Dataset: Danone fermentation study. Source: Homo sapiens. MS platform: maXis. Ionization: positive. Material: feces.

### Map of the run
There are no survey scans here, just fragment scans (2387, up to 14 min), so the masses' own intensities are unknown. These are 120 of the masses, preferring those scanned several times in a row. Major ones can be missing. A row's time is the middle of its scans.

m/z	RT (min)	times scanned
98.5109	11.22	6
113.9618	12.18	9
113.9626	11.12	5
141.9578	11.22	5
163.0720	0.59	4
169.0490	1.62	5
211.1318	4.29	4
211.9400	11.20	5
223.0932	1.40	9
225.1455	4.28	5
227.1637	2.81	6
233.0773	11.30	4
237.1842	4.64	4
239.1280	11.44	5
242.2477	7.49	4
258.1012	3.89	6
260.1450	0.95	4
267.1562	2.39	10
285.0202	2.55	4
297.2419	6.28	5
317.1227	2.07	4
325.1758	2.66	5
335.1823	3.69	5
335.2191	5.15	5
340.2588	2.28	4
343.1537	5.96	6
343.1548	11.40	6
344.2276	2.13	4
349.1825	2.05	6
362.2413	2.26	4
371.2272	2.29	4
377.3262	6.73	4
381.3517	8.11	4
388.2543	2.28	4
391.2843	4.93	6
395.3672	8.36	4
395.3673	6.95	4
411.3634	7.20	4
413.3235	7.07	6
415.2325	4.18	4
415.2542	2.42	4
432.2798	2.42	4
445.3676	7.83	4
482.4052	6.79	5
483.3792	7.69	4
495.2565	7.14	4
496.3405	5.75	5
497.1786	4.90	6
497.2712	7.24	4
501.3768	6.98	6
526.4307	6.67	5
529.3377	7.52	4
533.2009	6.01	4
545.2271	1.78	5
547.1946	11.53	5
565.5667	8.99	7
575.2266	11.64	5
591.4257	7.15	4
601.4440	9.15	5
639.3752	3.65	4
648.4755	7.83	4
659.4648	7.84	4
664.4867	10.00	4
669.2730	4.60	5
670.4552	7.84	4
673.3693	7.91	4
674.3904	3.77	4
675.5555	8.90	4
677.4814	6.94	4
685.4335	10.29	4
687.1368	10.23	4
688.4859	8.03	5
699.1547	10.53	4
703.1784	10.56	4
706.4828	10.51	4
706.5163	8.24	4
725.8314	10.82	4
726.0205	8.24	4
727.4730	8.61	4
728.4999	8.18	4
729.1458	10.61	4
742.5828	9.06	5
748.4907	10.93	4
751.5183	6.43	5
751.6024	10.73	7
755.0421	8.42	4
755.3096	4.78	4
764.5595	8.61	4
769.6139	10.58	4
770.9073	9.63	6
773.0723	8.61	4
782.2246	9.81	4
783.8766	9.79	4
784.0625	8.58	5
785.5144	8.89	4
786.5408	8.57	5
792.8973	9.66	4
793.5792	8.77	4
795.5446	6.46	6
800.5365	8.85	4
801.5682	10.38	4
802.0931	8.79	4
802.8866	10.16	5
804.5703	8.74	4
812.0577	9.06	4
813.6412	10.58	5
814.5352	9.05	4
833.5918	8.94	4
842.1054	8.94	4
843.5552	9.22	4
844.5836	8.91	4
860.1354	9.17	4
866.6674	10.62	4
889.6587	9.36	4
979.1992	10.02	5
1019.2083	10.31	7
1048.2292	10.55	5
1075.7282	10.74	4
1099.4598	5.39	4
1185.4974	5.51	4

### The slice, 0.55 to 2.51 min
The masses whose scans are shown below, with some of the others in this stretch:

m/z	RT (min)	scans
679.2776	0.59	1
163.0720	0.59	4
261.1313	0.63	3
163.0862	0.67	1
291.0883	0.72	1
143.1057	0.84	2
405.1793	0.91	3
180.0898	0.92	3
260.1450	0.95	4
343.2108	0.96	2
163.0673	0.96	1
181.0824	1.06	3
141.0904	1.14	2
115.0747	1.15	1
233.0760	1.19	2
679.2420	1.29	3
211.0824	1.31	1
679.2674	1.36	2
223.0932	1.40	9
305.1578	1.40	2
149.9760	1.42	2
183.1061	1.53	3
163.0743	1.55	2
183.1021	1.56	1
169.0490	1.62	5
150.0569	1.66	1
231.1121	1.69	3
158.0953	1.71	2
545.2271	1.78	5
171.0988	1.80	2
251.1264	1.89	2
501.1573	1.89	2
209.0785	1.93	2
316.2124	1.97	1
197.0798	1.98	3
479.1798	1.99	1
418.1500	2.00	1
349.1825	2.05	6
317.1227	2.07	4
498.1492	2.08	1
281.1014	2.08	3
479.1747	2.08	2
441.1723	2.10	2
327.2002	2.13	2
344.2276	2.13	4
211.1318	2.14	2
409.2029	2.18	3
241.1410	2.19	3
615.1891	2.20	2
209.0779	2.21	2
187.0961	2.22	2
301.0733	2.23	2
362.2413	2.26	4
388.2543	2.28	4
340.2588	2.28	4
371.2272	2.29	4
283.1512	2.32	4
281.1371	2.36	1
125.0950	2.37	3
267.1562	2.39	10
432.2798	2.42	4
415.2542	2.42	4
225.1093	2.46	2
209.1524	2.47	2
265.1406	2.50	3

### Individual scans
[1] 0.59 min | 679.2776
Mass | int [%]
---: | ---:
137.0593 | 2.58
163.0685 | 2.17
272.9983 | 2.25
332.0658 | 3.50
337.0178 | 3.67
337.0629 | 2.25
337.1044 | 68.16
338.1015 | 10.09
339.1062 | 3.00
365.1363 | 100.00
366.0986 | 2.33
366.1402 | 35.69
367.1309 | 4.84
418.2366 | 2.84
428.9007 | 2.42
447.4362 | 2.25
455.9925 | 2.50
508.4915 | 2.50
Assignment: Unassigned.

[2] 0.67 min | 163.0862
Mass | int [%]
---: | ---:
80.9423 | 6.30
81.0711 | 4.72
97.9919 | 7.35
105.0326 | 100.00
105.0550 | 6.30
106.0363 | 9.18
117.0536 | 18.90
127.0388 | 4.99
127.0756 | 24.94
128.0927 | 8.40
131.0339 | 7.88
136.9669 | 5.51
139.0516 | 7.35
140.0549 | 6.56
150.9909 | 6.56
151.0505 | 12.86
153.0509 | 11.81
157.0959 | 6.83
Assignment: Ion C9H11N2O+, likely [M+H]+ of C9H10N2O; structure open. (p = 0.76). Class: Benzene and substituted derivatives.
Candidates for C9H10N2O [M+H]+, with the chance of each:
  Phenidone, O=C1CCN(c2ccccc2)N1: 0.13
  other: 0.87
Peak formulas, by exact mass:
  105.0326 C7H5O+

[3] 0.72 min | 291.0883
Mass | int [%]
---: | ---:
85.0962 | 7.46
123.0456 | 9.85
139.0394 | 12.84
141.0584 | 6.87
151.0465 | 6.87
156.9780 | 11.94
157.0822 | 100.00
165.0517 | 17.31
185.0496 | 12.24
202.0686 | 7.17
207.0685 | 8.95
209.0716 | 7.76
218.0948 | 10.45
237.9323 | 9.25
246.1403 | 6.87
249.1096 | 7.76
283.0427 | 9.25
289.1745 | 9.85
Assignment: Small ions: 139.0394 C7H7O3+.

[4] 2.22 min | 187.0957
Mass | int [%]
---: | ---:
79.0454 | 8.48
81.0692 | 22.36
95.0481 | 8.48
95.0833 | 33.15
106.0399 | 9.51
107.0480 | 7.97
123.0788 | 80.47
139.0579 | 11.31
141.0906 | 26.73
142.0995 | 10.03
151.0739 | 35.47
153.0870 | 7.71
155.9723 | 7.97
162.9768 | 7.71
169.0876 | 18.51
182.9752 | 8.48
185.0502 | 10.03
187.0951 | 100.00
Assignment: Ion formula C9H15O4+; adduct and structure open. A better scan would help confirm this.

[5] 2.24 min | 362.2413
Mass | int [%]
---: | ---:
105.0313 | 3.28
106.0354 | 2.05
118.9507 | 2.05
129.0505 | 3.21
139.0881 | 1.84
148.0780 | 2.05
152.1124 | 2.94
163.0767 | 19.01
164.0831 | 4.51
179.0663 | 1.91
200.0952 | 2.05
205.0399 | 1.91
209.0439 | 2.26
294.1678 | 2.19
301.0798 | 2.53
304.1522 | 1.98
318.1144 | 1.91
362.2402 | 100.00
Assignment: Tentative composition C18H33N3NaO3+. Another ion of the same compound would help confirm this.

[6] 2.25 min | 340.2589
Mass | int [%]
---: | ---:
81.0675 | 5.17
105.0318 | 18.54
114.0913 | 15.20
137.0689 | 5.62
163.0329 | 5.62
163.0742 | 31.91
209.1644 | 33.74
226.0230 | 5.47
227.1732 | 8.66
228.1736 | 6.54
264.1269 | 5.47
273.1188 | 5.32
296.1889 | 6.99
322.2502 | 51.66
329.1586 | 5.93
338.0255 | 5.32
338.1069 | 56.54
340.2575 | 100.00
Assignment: Tentative composition C18H34N3O3+. A better scan would help confirm this. (p = 0.73).
Candidates for C18H33N3O3 [M+H]+, with the chance of each:
  O=C1CCCCCNC(=O)CCCCCNC(=O)CCCCCN1: 0.27
  other: 0.73
Peak formulas, by exact mass:
  105.0318 C5H3N3+•
  114.0913 C6H12NO+
  163.0742 C10H11O2+
  209.1644 C12H21N2O+
  228.1736 C16H22N+
  322.2502 C18H32N3O2+
  340.2575 C18H34N3O3+ precursor

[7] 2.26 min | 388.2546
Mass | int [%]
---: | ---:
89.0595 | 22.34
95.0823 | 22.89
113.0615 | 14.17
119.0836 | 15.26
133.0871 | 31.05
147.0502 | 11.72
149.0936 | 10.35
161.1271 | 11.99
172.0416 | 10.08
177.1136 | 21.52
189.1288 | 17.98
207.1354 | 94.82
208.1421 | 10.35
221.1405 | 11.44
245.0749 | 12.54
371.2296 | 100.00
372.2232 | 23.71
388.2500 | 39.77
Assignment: Tentative composition C16H38NO9+. A better scan would help confirm this.

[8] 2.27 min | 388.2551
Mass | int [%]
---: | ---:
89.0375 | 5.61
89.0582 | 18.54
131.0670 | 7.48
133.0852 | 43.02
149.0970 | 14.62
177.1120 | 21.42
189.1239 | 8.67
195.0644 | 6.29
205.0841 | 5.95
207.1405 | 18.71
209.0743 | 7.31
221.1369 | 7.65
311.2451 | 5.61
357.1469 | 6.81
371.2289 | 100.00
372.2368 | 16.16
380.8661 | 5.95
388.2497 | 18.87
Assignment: Likely Octaethylene glycol, OCCOCCOCCOCCOCCOCCOCCOCCO (C16H34O9, [M+NH4]+). A better scan would help confirm this. (p = 0.78).
Candidates for C16H34O9 [M+NH4]+, with the chance of each:
  Octaethylene glycol, OCCOCCOCCOCCOCCOCCOCCOCCO: 0.78
  other: 0.22
Peak formulas, by exact mass:
  89.0375 C7H5+
  133.0852 C6H13O3+ from *CCOCCOCCO
  177.1120 C8H17O4+ from *CCOCCOCCOCCO
  195.0644 C10H11O4+
  371.2289 C16H35O9+
  388.2497 C16H38NO9+ precursor

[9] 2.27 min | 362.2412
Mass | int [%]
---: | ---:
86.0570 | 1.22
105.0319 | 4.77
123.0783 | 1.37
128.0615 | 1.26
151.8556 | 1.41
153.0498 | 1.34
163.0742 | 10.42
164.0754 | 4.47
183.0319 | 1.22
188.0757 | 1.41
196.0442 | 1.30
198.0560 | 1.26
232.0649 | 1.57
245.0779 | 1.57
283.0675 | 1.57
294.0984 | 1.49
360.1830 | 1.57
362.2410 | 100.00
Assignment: Tentative composition C18H33N3NaO3+. Another ion of the same compound would help confirm this.

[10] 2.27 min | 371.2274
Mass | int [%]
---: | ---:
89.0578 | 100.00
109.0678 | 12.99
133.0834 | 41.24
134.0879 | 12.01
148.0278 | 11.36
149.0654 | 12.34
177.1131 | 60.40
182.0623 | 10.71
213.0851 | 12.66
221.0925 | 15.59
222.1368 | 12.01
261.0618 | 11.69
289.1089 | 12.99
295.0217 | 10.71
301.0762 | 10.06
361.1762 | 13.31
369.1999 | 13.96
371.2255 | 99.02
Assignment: Comes out with scan 8, and the two masses fit one molecule, C16H34O9, as [M+NH4]+ there and [M+H]+ here. The ion is then C16H35O9+.

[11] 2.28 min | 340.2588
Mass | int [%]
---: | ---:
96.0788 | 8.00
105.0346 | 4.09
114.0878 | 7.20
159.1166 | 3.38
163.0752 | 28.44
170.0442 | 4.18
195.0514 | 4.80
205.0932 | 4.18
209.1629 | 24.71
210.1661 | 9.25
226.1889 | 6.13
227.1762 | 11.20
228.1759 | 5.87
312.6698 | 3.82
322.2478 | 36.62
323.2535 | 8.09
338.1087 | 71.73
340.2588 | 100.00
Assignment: Tentative composition C18H34N3O3+. A better scan would help confirm this.

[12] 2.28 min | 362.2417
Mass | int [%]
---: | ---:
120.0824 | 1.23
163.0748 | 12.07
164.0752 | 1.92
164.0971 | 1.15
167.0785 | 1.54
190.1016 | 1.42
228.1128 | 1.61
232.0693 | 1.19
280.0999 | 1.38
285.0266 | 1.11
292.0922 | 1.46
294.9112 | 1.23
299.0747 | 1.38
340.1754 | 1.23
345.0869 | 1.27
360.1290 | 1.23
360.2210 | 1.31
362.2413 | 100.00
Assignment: Tentative composition C18H33N3NaO3+. Another ion of the same compound would help confirm this. (p = 0.73).
Peak formulas, by exact mass:
  163.0748 C10H11O2+
  167.0785 C6H12N2NaO2+
  362.2413 C18H33N3NaO3+ precursor

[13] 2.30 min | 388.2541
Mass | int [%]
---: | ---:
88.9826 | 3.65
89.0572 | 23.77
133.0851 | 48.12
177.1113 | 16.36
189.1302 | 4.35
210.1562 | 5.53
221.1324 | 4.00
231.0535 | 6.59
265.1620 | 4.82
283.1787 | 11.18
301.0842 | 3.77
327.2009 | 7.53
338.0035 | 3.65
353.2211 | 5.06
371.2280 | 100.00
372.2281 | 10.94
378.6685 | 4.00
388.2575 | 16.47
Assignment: Likely Octaethylene glycol, OCCOCCOCCOCCOCCOCCOCCOCCO (C16H34O9, [M+NH4]+). A better scan would help confirm this. (p = 0.78).
Candidates for C16H34O9 [M+NH4]+, with the chance of each:
  Octaethylene glycol, OCCOCCOCCOCCOCCOCCOCCOCCO: 0.78
  other: 0.22
Peak formulas, by exact mass:
  133.0851 C6H13O3+ from *CCOCCOCCO
  177.1113 C8H17O4+ from *CCOCCOCCOCCO
  283.1787 C15H25NO4+•
  327.2009 C14H31O8+ from *OCCOCCOCCOCCOCCOCCOCCO
  371.2280 C16H35O9+
  388.2575 C16H38NO9+ precursor

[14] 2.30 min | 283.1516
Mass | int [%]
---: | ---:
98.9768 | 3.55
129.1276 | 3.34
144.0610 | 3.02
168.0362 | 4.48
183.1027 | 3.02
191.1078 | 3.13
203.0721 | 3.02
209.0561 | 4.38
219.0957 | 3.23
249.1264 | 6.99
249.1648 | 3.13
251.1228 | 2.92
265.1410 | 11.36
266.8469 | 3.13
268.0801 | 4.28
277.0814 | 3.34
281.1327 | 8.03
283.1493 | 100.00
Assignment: Neutral losses: H2O to 265.1410, H2S to 249.1648. Small ions: 129.1276 C8H17O+.

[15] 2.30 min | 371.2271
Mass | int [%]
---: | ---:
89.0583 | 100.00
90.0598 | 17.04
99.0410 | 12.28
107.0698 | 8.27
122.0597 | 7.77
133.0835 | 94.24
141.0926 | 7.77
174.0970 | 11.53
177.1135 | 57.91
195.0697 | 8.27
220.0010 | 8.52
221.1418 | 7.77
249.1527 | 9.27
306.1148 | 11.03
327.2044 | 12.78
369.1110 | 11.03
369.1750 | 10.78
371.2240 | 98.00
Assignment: Elutes with scan 8, and the two masses fit one molecule, C16H34O9, as [M+NH4]+ there and [M+H]+ here. From this scan alone: Small ions: 107.0698 C4H11O3+.

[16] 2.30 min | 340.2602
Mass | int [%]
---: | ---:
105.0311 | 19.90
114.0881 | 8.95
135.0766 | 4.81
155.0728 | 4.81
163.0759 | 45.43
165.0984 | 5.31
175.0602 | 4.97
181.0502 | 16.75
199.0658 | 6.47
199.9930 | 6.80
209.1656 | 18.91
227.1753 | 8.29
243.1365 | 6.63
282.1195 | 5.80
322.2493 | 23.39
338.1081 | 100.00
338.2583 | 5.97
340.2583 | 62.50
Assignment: Tentative composition C18H34N3O3+. A better scan would help confirm this.

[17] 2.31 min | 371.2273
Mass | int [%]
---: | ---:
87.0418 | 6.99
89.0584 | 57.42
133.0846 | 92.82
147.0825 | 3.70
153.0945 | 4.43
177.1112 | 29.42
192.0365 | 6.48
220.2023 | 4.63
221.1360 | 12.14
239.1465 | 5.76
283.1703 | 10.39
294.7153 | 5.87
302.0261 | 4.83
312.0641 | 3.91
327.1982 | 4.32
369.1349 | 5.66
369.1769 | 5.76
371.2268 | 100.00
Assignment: Comes out with scan 8, and together they fit one molecule, C16H34O9, as [M+NH4]+ there and [M+H]+ here. That would make the ion C16H35O9+.

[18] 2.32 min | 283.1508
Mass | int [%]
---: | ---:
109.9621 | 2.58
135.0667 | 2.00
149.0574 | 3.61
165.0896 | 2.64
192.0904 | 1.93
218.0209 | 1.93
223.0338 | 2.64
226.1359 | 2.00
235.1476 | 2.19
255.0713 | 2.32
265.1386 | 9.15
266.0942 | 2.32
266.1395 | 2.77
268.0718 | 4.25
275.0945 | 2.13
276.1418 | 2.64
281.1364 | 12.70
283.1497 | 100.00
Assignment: Neutral losses: CH4S to 235.1476.

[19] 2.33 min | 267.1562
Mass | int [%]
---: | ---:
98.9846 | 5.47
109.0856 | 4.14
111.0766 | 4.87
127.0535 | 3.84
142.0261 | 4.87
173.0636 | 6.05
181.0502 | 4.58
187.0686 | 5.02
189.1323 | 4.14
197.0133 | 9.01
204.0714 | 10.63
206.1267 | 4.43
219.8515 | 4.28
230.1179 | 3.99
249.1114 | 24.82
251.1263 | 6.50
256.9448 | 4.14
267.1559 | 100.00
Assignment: Tentative composition C13H24NaO4+. This spectrum alone may not be enough to confirm it.

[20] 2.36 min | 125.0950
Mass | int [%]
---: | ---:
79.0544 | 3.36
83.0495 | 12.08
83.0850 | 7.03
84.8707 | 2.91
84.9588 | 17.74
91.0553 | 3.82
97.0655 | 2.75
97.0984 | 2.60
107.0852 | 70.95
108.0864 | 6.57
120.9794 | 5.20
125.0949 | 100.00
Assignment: Ion C8H13O+, likely [M+H]+ of C8H12O; structure open. (p = 0.88). Class: Organooxygen compounds.
Candidates for C8H12O [M+H]+, with the chance of each:
  3,6-dimethylcyclohex-3-en-1-one, CC1=CCC(C)C(=O)C1: 0.12
  6-Methyl-3,5-heptadien-2-one, CC(=O)C=CC=C(C)C: 0.12
  4,6-dimethylcyclohex-3-en-1-one, CC1=CCC(=O)C(C)C1: 0.05
  3,5,5-trimethyl-2-cyclopenten-1-one, CC1=CC(=O)C(C)(C)C1: 0.03
  other: 0.68
Peak formulas, by exact mass:
  79.0544 C6H7+
  83.0495 C5H7O+
  83.0850 C6H11+
  107.0852 C8H11+
  125.0949 C8H13O+ precursor

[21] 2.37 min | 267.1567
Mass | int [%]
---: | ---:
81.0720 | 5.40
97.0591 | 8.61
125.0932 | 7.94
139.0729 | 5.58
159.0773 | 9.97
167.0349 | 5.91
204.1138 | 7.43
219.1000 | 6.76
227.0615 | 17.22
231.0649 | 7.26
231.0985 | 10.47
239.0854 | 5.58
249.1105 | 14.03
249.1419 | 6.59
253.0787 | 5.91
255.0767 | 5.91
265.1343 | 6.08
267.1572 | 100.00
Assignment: Tentative composition C13H24NaO4+. A better scan would help confirm this.

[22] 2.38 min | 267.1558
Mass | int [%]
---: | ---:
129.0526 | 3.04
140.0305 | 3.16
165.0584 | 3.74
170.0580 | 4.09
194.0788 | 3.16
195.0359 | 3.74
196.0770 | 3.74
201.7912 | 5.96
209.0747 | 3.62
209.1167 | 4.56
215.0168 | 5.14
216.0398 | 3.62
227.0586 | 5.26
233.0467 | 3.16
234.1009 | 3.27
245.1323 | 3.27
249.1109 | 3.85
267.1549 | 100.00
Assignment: Tentative composition C13H24NaO4+. A better scan would help confirm this.

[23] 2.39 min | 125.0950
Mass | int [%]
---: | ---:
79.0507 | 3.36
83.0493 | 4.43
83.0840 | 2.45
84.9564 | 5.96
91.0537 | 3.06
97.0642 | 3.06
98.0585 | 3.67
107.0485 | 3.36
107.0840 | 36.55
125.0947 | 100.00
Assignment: Neutral losses: H2O to 107.0840. Small ions: 83.0493 C5H7O+.

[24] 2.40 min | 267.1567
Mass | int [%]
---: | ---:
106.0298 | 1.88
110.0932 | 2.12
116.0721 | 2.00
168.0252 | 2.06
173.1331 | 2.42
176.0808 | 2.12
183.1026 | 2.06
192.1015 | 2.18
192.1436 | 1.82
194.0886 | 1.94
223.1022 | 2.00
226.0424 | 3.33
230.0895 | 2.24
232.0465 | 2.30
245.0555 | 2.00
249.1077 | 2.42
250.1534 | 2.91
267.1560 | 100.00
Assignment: Tentative composition C13H24NaO4+. A better scan would help confirm this.

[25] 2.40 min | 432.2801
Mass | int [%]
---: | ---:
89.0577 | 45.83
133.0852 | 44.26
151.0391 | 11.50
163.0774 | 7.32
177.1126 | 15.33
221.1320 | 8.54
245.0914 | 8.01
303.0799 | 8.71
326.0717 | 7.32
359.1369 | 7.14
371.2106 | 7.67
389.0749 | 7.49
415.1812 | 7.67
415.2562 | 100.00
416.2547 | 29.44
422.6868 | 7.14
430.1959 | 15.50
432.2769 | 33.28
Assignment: No annotation.

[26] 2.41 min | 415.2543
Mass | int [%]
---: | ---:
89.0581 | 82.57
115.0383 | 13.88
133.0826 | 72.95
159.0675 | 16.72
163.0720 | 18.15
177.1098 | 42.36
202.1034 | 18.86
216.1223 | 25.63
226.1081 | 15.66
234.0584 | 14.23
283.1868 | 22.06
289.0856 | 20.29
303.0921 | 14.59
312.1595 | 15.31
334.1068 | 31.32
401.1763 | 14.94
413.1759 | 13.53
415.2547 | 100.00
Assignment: Ion formula C18H39O10+; adduct and structure open. A better scan would help confirm this. Some main peaks are unassigned, so the spectrum may be mixed.

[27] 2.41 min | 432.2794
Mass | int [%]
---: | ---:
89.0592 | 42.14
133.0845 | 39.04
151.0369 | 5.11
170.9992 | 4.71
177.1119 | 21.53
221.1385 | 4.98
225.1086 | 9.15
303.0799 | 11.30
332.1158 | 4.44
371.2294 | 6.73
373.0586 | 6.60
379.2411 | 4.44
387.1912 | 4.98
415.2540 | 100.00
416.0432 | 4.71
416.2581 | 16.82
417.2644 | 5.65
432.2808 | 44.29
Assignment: Tentative composition C18H42NO10+. Another ion of the same compound would help confirm this. (p = 0.89).
Peak formulas, by exact mass:
  89.0592 C4H9O2+
  177.1119 C8H17O4+
  221.1385 C10H21O5+
  415.2540 C18H39O10+
  432.2808 C18H42NO10+ precursor

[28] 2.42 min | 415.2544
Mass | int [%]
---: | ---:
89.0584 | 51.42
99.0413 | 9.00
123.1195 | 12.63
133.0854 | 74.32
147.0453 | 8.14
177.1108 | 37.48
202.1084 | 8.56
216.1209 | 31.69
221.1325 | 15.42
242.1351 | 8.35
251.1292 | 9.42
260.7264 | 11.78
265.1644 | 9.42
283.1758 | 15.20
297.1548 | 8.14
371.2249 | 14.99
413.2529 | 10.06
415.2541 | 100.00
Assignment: Likely Nonaethylene glycol, OCCOCCOCCOCCOCCOCCOCCOCCOCCO (C18H38O10, [M+H]+).

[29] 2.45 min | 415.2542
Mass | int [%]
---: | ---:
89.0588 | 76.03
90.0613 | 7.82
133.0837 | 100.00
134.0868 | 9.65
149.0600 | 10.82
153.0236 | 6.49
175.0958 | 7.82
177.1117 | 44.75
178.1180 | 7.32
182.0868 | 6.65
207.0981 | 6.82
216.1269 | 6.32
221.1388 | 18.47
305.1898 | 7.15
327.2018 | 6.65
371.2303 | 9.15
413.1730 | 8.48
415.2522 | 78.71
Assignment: Ion formula C18H39O10+; adduct and structure open. (p = 0.98). Class: Organooxygen compounds. A better scan would help confirm this.
Peak formulas, by exact mass:
  89.0588 C4H9O2+
  149.0600 C9H9O2+
  175.0958 C8H15O4+
  177.1117 C8H17O4+
  221.1388 C10H21O5+
  327.2018 C14H31O8+
  415.2522 C18H39O10+ precursor

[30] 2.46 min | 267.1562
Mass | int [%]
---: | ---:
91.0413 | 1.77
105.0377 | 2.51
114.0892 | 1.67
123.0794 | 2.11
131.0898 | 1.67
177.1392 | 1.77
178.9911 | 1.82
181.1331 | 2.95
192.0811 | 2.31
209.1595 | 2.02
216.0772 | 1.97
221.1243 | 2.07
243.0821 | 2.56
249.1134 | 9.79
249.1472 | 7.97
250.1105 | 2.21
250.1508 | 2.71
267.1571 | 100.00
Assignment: Tentative composition C13H24NaO4+. A better scan would help confirm this.

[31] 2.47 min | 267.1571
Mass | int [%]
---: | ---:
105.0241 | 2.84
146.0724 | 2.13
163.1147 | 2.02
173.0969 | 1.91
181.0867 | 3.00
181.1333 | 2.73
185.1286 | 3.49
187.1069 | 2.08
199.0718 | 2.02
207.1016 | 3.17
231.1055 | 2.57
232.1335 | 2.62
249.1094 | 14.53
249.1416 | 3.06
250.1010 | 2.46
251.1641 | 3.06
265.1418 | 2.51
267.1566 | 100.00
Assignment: Tentative composition C13H24NaO4+. A better scan would help confirm this.

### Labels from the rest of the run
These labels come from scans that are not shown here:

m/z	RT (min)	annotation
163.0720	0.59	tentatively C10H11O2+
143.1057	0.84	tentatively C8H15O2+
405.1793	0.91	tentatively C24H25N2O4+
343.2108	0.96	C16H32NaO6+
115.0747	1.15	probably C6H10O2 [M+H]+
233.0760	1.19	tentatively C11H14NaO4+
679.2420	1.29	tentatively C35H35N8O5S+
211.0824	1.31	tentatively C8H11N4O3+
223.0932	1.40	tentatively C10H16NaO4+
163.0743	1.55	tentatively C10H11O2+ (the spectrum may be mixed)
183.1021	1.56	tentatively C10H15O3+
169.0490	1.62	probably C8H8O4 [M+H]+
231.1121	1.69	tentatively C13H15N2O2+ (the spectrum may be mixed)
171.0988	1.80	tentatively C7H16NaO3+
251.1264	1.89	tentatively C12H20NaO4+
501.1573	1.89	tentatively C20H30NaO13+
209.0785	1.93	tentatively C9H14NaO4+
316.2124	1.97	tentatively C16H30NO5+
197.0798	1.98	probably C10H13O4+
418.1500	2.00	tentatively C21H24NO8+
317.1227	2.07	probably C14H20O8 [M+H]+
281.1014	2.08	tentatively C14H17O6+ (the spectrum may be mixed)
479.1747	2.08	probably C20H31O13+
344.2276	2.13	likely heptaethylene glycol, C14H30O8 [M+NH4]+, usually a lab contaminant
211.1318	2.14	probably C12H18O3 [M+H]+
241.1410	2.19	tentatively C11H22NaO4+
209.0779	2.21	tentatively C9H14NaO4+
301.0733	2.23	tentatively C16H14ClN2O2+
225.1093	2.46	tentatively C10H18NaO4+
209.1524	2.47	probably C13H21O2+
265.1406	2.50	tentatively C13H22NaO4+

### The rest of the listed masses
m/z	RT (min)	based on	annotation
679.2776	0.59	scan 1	not assigned
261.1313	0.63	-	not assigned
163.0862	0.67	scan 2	probably C9H10N2O [M+H]+
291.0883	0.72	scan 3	not assigned
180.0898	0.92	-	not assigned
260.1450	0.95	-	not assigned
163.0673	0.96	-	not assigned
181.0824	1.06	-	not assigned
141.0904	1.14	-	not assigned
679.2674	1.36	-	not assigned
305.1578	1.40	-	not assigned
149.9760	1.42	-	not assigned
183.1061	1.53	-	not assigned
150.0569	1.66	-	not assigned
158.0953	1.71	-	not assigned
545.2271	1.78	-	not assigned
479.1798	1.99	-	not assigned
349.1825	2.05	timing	probably [M+Na]+ of the molecule that gives 344.2276 (likely heptaethylene glycol), usually a lab contaminant
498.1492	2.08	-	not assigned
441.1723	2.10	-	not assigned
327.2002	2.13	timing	probably [M+H]+ of the molecule that gives 344.2276 (likely heptaethylene glycol), usually a lab contaminant
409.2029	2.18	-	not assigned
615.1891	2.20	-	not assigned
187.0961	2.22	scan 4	probably C9H15O4+
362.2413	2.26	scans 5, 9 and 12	tentatively C18H33N3NaO3+
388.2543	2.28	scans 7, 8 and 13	likely Octaethylene glycol, C16H34O9 [M+NH4]+, usually a lab contaminant
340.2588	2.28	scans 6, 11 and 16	tentatively C18H34N3O3+
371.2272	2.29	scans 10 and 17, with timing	probably [M+H]+ of the molecule that gives 388.2543 (likely Octaethylene glycol), usually a lab contaminant
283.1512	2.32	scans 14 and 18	not assigned
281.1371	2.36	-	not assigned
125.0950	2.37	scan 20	probably C8H12O [M+H]+
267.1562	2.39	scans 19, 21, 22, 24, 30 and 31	tentatively C13H24NaO4+
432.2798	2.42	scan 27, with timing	probably [M+NH4]+ of the molecule that gives 415.2542 (likely Nonaethylene glycol), usually a lab contaminant
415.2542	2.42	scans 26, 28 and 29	likely Nonaethylene glycol, C18H38O10 [M+H]+, usually a lab contaminant

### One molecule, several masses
- At 2.13 min, 3 masses probably come from one molecule, likely heptaethylene glycol (C14H30O8), usually a lab contaminant: 344.2276 [M+NH4]+, 327.2002 [M+H]+ and 349.1825 [M+Na]+.
- At 2.28 min, 2 masses probably come from one molecule, likely Octaethylene glycol (C16H34O9), usually a lab contaminant: 388.2543 [M+NH4]+ and 371.2272 [M+H]+.
- At 2.42 min, 2 masses probably come from one molecule, likely Nonaethylene glycol (C18H38O10), usually a lab contaminant: 415.2542 [M+H]+ and 432.2798 [M+NH4]+.